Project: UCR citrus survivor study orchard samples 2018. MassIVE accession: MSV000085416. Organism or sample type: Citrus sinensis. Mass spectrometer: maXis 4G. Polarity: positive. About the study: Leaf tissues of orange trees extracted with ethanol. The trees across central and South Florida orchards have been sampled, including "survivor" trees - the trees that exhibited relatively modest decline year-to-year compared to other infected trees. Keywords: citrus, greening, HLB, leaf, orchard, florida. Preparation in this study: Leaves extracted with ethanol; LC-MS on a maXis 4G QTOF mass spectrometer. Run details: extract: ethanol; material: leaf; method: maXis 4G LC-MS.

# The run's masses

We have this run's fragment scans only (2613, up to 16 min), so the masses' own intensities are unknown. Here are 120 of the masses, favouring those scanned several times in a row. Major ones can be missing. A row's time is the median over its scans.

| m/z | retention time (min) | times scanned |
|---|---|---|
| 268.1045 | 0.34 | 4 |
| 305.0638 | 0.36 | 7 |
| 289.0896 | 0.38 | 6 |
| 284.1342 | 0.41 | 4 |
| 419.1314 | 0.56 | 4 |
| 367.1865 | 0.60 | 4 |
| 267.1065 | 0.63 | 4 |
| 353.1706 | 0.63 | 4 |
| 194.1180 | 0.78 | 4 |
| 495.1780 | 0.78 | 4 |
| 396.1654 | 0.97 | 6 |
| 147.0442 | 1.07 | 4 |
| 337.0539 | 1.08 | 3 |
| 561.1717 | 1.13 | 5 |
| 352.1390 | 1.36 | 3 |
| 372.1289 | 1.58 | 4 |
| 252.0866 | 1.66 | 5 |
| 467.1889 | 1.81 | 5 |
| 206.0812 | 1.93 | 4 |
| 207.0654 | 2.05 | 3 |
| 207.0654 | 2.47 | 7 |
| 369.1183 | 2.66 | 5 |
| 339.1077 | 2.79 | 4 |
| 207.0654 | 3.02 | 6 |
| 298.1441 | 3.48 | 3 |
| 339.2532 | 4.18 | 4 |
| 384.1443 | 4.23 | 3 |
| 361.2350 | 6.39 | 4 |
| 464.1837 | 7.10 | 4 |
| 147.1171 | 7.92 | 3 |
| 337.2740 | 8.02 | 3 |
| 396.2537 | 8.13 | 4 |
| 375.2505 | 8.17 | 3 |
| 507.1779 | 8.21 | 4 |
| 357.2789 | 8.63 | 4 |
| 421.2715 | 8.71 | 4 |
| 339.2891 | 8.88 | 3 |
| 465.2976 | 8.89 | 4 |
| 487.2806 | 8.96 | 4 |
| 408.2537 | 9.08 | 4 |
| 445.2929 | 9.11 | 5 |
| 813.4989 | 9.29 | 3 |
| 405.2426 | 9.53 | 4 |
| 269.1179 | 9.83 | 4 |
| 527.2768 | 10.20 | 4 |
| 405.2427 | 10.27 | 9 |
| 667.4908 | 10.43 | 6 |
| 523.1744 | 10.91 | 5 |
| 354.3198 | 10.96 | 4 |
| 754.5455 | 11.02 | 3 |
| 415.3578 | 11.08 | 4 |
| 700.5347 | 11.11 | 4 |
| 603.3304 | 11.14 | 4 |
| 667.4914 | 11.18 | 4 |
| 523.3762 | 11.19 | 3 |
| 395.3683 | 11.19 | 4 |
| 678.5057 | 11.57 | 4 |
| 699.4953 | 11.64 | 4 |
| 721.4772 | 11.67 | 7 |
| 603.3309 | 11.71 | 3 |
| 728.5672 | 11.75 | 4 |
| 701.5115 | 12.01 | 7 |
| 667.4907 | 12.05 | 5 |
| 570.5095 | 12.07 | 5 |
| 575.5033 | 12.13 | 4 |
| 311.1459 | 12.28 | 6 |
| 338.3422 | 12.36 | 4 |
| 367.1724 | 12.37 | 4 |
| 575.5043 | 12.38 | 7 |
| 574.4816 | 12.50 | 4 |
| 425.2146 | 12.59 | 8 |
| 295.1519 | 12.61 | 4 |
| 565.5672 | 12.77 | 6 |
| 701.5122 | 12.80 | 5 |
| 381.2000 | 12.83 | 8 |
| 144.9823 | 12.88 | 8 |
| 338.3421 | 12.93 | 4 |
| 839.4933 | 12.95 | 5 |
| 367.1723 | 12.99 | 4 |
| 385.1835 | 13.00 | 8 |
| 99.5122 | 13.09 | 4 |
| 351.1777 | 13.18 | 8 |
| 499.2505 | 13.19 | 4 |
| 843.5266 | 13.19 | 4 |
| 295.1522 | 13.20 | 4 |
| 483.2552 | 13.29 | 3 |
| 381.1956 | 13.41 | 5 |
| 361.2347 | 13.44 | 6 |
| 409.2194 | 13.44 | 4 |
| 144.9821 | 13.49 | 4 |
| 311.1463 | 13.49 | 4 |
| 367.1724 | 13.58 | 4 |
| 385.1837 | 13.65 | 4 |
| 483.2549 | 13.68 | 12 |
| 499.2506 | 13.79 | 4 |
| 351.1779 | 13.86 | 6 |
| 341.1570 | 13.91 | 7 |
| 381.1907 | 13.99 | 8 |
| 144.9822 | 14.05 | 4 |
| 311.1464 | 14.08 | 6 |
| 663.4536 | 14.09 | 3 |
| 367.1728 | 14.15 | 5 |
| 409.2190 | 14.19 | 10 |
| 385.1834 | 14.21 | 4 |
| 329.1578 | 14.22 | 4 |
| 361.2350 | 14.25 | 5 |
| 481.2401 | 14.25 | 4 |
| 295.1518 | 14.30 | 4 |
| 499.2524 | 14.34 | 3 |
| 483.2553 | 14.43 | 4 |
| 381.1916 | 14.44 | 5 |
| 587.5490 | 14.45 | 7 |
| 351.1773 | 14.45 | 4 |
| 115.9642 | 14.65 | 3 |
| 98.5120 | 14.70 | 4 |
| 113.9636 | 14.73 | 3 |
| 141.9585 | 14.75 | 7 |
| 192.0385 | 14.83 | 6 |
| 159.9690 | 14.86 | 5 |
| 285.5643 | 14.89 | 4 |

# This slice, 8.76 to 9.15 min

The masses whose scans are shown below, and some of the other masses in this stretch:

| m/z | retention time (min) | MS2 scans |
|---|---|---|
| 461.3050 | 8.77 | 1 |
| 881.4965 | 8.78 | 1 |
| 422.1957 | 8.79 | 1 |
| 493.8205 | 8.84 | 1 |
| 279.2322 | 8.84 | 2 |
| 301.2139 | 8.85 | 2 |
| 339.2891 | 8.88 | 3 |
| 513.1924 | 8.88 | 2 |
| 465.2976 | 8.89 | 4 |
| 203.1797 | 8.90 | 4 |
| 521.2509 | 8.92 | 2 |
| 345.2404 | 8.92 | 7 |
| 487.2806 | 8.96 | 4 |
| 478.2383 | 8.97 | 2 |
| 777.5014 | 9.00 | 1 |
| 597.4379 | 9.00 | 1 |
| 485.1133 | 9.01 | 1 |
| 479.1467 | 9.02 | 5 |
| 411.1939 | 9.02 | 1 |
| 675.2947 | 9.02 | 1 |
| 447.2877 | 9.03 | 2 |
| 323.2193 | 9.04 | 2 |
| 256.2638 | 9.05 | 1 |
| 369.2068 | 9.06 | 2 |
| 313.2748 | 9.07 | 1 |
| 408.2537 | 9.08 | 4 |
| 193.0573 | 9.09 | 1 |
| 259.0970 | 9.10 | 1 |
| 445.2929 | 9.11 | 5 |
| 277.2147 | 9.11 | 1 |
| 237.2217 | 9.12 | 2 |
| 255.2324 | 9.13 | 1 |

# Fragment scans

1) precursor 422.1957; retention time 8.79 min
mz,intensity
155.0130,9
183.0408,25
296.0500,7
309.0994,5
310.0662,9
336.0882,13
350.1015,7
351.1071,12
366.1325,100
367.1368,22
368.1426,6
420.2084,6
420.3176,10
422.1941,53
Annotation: Ion C25H28NO5+, likely [M+H]+ of C25H27NO5; structure open. Confidence 0.76.
Peak assignments: m/z 422.1941 C25H28NO5+ precursor; m/z 366.1325 C21H20NO5+; m/z 350.1015 C20H16NO5+; m/z 336.0882 C19H14NO5+

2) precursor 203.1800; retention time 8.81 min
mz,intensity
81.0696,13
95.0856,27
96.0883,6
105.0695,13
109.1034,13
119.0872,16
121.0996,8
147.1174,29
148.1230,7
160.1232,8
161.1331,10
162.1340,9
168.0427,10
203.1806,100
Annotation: Ion formula C15H23+; adduct and structure open. A better scan would help confirm this.

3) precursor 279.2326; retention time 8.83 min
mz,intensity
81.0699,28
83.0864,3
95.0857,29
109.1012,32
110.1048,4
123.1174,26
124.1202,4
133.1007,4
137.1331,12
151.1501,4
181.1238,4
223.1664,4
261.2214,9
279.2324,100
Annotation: Likely the lipid FA 18:3 (C18H30O2, [M+H]+). Confidence 0.82.
Peak assignments: m/z 279.2324 C18H31O2+ precursor; m/z 261.2214 C18H29O+; m/z 137.1331 C10H17+; m/z 133.1007 C10H13+; m/z 123.1174 C9H15+; m/z 109.1012 C8H13+; m/z 95.0857 C7H11+; m/z 83.0864 C6H11+; m/z 81.0699 C6H9+

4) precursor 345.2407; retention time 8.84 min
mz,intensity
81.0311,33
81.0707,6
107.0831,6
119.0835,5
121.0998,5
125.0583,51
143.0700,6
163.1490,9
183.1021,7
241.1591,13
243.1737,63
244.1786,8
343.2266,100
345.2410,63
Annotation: Ion formula C20H34NaO3+; adduct and structure open.

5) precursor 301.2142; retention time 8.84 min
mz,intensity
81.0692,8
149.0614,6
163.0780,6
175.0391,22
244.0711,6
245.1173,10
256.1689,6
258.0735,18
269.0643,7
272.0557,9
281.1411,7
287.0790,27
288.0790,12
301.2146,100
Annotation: Elutes with scan 3, and the two masses fit one molecule, C18H30O2, as [M+H]+ there and [M+Na]+ here. So this ion is probably C18H30NaO2+.

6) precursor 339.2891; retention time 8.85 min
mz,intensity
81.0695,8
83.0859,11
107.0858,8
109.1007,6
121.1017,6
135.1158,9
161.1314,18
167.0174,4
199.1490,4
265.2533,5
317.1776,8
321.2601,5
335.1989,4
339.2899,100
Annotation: Best ion formula, uncertain: C21H39O3+.

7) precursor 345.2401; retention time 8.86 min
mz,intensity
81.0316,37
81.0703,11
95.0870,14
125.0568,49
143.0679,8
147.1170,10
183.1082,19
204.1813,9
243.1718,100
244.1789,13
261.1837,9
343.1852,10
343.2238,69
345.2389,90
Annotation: Ion formula C20H34NaO3+; adduct and structure open. Confidence 0.94.
Chance of each structure for C20H34O3 [M+Na]+: 0.06 CC(C)CC(=O)OC1CC(C)(C)C2CCC3(C)CC12CCC3O; 0.06 CC(C)CC(=O)OC1CC2(C)OC(C)(C)C1CC1C(C)CCC12; 0.04 CC1=CCC2(C)CCC(O)(C(C)C)C2C(OC(=O)CC(C)C)C1; 0.84 not listed
Peak assignments: m/z 345.2389 C20H34NaO3+ precursor; m/z 243.1718 C15H24NaO+; m/z 147.1170 C11H15+; m/z 143.0679 C5H12NaO3+; m/z 125.0568 C5H10NaO2+; m/z 81.0703 C6H9+; m/z 81.0316 C3H6NaO+

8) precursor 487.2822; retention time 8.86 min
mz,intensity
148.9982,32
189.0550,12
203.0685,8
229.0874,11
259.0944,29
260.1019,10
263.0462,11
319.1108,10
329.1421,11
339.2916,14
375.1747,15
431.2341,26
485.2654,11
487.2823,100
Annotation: Best ion formula, uncertain: C23H45NaO7P+. A better scan would help confirm this.

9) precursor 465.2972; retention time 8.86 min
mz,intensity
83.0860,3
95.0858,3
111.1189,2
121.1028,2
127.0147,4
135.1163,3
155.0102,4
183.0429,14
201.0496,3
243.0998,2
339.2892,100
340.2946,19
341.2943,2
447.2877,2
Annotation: Ion C23H46O7P+, likely [M+H]+ of C23H45O7P; structure open. Confidence 0.99.
Chance of each structure for C23H45O7P [M+H]+: 0.48 CCCCCCCCC=CCCCCCCCC(=O)OCC(O)COP(=O)(O)OCC; 0.19 CCCCCCCCC=CCCCCCCCC(=O)OCC(O)COP(=O)(OC)OC; 0.33 not listed
Peak assignments: m/z 339.2892 C21H39O3+

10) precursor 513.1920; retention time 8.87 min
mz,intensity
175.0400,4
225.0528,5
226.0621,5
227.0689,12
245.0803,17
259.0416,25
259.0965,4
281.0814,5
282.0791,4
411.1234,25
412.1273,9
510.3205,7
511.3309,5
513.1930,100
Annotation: No confident formula. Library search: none.

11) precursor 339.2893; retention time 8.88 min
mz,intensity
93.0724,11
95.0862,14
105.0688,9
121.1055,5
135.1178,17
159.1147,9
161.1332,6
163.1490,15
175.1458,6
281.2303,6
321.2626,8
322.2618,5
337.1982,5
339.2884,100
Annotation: Best ion formula, uncertain: C21H39O3+.

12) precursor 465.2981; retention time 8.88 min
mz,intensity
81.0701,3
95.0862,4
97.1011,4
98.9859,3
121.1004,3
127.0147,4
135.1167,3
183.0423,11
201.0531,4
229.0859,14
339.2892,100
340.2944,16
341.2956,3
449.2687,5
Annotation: Ion C23H46O7P+, likely [M+H]+ of C23H45O7P; structure open. Confidence 0.98.
Chance of each structure for C23H45O7P [M+H]+: 0.48 CCCCCCCCC=CCCCCCCCC(=O)OCC(O)COP(=O)(O)OCC; 0.19 CCCCCCCCC=CCCCCCCCC(=O)OCC(O)COP(=O)(OC)OC; 0.33 not listed
Peak assignments: m/z 449.2687 C22H42O7P+; m/z 339.2892 C21H39O3+; m/z 183.0423 C5H12O5P+; m/z 127.0147 C2H8O4P+; m/z 95.0862 C7H11+

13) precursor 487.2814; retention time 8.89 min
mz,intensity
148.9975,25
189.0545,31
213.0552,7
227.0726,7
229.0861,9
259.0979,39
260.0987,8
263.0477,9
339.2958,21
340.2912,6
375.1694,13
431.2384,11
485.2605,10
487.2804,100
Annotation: Appears at about the same time as scan 9, and together they fit one molecule, C23H45O7P, as [M+H]+ there and [M+Na]+ here. The ion is then C23H45NaO7P+.

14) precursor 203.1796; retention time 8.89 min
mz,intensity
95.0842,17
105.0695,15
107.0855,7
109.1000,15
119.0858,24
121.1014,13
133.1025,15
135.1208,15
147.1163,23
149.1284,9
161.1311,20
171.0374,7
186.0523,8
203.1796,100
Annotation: Ion formula C15H23+; adduct and structure open.

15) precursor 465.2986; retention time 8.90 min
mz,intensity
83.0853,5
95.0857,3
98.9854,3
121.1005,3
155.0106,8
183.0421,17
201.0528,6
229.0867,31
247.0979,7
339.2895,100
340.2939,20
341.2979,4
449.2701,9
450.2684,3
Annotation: [M+H]+ of C23H45O7P; a weak lead is CCCCCCCCC=CCCCCCCCC(=O)OCC(O)COP(=O)(O)OCC or something close to it. Confidence 0.50.
Chance of each structure for C23H45O7P [M+H]+: 0.14 CCCCCCCCC=CCCCCCCCC(=O)OCC(O)COP(=O)(O)OCC; 0.08 CCCCCCCCC=CCCCCCCCC(=O)OCC(O)COP(=O)(OC)OC; 0.78 not listed
Peak assignments: m/z 339.2895 C21H39O3+; m/z 201.0528 C5H14O6P+; m/z 183.0421 C5H12O5P+; m/z 155.0106 C3H8O5P+; m/z 83.0853 C6H11+

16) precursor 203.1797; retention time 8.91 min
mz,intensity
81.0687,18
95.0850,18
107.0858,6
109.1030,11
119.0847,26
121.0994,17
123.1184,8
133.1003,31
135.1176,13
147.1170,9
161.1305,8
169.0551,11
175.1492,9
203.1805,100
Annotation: Ion formula C15H23+; adduct and structure open.

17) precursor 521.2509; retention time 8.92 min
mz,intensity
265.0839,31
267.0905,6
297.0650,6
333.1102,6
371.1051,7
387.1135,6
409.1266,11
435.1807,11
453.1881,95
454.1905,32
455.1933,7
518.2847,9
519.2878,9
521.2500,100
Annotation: Best ion formula, uncertain: C29H38NaO7+. Confidence 0.87.
Peak assignments: m/z 521.2500 C29H38NaO7+ precursor; m/z 453.1881 C24H30NaO7+; m/z 409.1266 C21H22NaO7+; m/z 333.1102 C19H18NaO4+; m/z 265.0839 C15H14NaO3+

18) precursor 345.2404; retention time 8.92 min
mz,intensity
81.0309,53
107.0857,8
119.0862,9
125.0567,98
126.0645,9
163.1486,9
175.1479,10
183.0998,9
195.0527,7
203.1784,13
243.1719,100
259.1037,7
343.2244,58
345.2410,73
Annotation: Ion C20H34NaO3+, likely [M+Na]+ of C20H34O3; structure open. Confidence 0.81.
Chance of each structure for C20H34O3 [M+Na]+: 0.11 CC(C)CC(=O)OC1CC2(C)OC(C)(C)C1CC1C(C)CCC12; 0.05 CC1=CCC2(C)CCC(O)(C(C)C)C2C(OC(=O)CC(C)C)C1; 0.04 CCC(C)C(=O)OC(C)(C)C12CC3CC(C1)C(C(C)(C)O)(C3)C2; 0.80 not listed
Peak assignments: m/z 345.2410 C20H34NaO3+ precursor; m/z 243.1719 C15H24NaO+; m/z 203.1784 C15H23+; m/z 183.0998 C8H16NaO3+; m/z 175.1479 C13H19+; m/z 163.1486 C12H19+; m/z 125.0567 C5H10NaO2+; m/z 119.0862 C9H11+; m/z 107.0857 C8H11+; m/z 81.0309 C3H6NaO+

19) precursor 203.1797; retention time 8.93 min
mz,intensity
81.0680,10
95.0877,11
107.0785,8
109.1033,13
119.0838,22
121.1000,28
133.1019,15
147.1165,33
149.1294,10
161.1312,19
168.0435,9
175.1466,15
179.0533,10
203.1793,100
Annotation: Ion formula C15H23+; adduct and structure open.

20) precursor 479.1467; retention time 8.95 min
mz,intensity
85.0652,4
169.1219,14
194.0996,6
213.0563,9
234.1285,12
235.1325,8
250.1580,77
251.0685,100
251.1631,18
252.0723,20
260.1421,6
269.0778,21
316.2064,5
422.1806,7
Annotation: Best ion formula, uncertain: C25H23N2O8+. A better scan would help confirm this.

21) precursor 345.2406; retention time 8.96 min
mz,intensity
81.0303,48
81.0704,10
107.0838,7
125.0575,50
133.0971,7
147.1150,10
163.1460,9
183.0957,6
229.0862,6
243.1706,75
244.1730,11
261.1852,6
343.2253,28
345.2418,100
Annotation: Ion C20H34NaO3+, likely [M+Na]+ of C20H34O3; structure open. Confidence 0.81.
Chance of each structure for C20H34O3 [M+Na]+: 0.11 CC(C)CC(=O)OC1CC2(C)OC(C)(C)C1CC1C(C)CCC12; 0.05 CC1=CCC2(C)CCC(O)(C(C)C)C2C(OC(=O)CC(C)C)C1; 0.04 CCC(C)C(=O)OC(C)(C)C12CC3CC(C1)C(C(C)(C)O)(C3)C2; 0.80 not listed
Peak assignments: m/z 345.2418 C20H34NaO3+ precursor; m/z 261.1852 C17H25O2+; m/z 243.1706 C15H24NaO+; m/z 125.0575 C5H10NaO2+; m/z 81.0704 C6H9+; m/z 81.0303 C3H6NaO+

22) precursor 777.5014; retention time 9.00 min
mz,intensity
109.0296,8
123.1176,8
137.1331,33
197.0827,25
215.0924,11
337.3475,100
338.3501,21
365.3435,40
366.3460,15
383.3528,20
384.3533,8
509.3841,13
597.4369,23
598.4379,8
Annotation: Mass differences fit C6H12O6 to 597.4369. Fragments with one fitting formula: 137.1331 C10H17+, 123.1176 C9H15+. No confident formula. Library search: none.

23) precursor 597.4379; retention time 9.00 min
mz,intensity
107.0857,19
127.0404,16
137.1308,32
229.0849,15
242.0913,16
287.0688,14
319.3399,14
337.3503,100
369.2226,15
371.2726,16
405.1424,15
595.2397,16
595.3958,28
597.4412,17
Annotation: Fragments with one fitting formula: 107.0857 C8H11+. No confident formula. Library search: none.

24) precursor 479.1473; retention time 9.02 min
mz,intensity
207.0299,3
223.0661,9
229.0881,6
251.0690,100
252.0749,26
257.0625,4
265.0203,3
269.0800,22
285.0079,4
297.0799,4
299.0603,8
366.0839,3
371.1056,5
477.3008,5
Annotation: Ion formula C28H24NaO6+; adduct and structure open. Confidence 0.99.
Peak assignments: m/z 269.0800 C16H13O4+

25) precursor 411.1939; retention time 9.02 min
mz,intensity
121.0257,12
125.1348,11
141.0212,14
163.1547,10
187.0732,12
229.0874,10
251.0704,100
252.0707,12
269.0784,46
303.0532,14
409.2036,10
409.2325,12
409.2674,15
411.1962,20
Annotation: Fragments with one fitting formula: 163.1547 C6H19N4O+. No confident formula. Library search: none.

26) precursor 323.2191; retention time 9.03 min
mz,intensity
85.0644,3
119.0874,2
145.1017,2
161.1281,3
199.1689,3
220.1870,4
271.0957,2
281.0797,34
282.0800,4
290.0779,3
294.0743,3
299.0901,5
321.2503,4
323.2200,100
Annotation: No confident formula. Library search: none.

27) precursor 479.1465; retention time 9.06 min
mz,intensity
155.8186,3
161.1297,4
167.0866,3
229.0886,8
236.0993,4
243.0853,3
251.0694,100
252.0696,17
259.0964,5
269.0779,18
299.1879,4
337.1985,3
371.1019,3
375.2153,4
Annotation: Ion formula C28H24NaO6+; adduct and structure open. Confidence 0.99.
Peak assignments: m/z 269.0779 C14H14NaO4+; m/z 259.0964 C15H15O4+; m/z 251.0694 C16H11O3+

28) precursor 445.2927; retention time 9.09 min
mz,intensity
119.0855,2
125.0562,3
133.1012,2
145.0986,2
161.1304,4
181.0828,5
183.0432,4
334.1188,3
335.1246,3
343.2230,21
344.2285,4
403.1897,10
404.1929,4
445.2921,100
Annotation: Ion C25H42NaO5+, likely [M+Na]+ of C25H42O5; structure open. Confidence 0.93. Class: Prenol lipids.
Peak assignments: m/z 445.2921 C25H42NaO5+ precursor; m/z 343.2230 C20H32NaO3+; m/z 181.0828 C8H14NaO3+; m/z 133.1012 C10H13+; m/z 119.0855 C9H11+

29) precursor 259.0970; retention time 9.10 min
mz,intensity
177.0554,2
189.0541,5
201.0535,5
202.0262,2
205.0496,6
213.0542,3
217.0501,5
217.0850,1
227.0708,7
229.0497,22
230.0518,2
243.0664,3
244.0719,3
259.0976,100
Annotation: Ion formula C15H15O4+; adduct and structure open. Confidence 1.00. Class: Coumarins and derivatives.
Peak assignments: m/z 259.0976 C15H15O4+ precursor; m/z 244.0719 C14H12O4+•; m/z 243.0664 C14H11O4+; m/z 229.0497 C13H9O4+; m/z 227.0708 C14H11O3+; m/z 217.0850 C13H13O3+; m/z 217.0501 C12H9O4+; m/z 213.0542 C13H9O3+; m/z 205.0496 C11H9O4+; m/z 201.0535 C12H9O3+; m/z 189.0541 C11H9O3+; m/z 177.0554 C10H9O3+

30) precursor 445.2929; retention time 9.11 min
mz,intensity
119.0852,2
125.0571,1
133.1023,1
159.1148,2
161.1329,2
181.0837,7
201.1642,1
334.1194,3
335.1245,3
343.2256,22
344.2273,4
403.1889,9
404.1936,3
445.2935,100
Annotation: Ion C25H42NaO5+, likely [M+Na]+ of C25H42O5; structure open. Confidence 0.95. Class: Prenol lipids.
Peak assignments: m/z 445.2935 C25H42NaO5+ precursor; m/z 201.1642 C15H21+; m/z 181.0837 C8H14NaO3+; m/z 161.1329 C12H17+; m/z 125.0571 C5H10NaO2+; m/z 119.0852 C9H11+

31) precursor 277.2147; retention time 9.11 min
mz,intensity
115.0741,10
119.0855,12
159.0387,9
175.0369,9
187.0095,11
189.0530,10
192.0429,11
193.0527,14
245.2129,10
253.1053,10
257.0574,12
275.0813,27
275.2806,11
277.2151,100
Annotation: Ion formula C16H30NaO2+; adduct and structure open. This ion alone may not settle the call.

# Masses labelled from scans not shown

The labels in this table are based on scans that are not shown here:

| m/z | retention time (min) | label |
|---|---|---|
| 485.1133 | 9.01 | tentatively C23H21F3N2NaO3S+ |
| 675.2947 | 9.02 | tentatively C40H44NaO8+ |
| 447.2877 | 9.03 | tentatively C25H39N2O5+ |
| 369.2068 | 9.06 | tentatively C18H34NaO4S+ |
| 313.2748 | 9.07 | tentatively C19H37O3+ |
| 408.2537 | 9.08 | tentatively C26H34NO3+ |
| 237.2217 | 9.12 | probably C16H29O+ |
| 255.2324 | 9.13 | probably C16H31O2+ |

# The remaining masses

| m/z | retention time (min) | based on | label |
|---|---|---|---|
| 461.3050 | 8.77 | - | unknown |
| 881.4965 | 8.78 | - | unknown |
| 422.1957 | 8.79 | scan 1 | probably C25H27NO5 [M+H]+ |
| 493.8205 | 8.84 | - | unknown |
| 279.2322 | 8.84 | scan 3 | likely FA 18:3, C18H30O2 [M+H]+ |
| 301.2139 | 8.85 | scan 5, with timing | probably [M+Na]+ of the molecule that gives 279.2322 (likely FA 18:3) |
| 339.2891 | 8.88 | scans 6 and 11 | tentatively C21H39O3+ |
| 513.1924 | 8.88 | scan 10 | unknown |
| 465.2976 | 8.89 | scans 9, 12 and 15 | tentatively CCCCCCCCC=CCCCCCCCC(=O)OCC(O)COP(=O)(O)OCC or an isomer, C23H45O7P [M+H]+ |
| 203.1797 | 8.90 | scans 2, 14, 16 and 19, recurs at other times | probably C15H23+ (perhaps background, or a peak's tail) |
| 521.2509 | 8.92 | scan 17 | tentatively C29H38NaO7+ |
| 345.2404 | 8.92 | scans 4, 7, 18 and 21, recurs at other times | probably C20H34O3 [M+Na]+ (perhaps background, or a peak's tail) |
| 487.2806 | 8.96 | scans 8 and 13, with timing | probably [M+Na]+ of the molecule that gives 465.2976 (tentatively CCCCCCCCC=CCCCCCCCC(=O)OCC(O)COP(=O)(O)OCC or an isomer) |
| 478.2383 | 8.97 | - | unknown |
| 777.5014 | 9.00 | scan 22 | unknown |
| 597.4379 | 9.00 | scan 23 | unknown |
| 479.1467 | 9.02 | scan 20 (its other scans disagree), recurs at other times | tentatively C25H23N2O8+ (perhaps background, or a peak's tail) |
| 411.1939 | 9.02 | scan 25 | unknown |
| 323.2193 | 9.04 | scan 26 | unknown |
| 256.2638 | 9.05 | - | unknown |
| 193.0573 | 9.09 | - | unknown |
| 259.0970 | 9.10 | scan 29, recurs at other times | C15H15O4+ (perhaps background, or a peak's tail) |
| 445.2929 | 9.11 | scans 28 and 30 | probably C25H42O5 [M+Na]+ |
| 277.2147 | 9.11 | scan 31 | probably C16H30NaO2+ |

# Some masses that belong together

- At 8.84 min, 2 masses probably come from one molecule, likely FA 18:3 (C18H30O2): 279.2322 [M+H]+ and 301.2139 [M+Na]+.
- At 8.89 min, 2 masses probably come from one molecule, tentatively CCCCCCCCC=CCCCCCCCC(=O)OCC(O)COP(=O)(O)OCC or an isomer (C23H45O7P): 465.2976 [M+H]+ and 487.2806 [M+Na]+.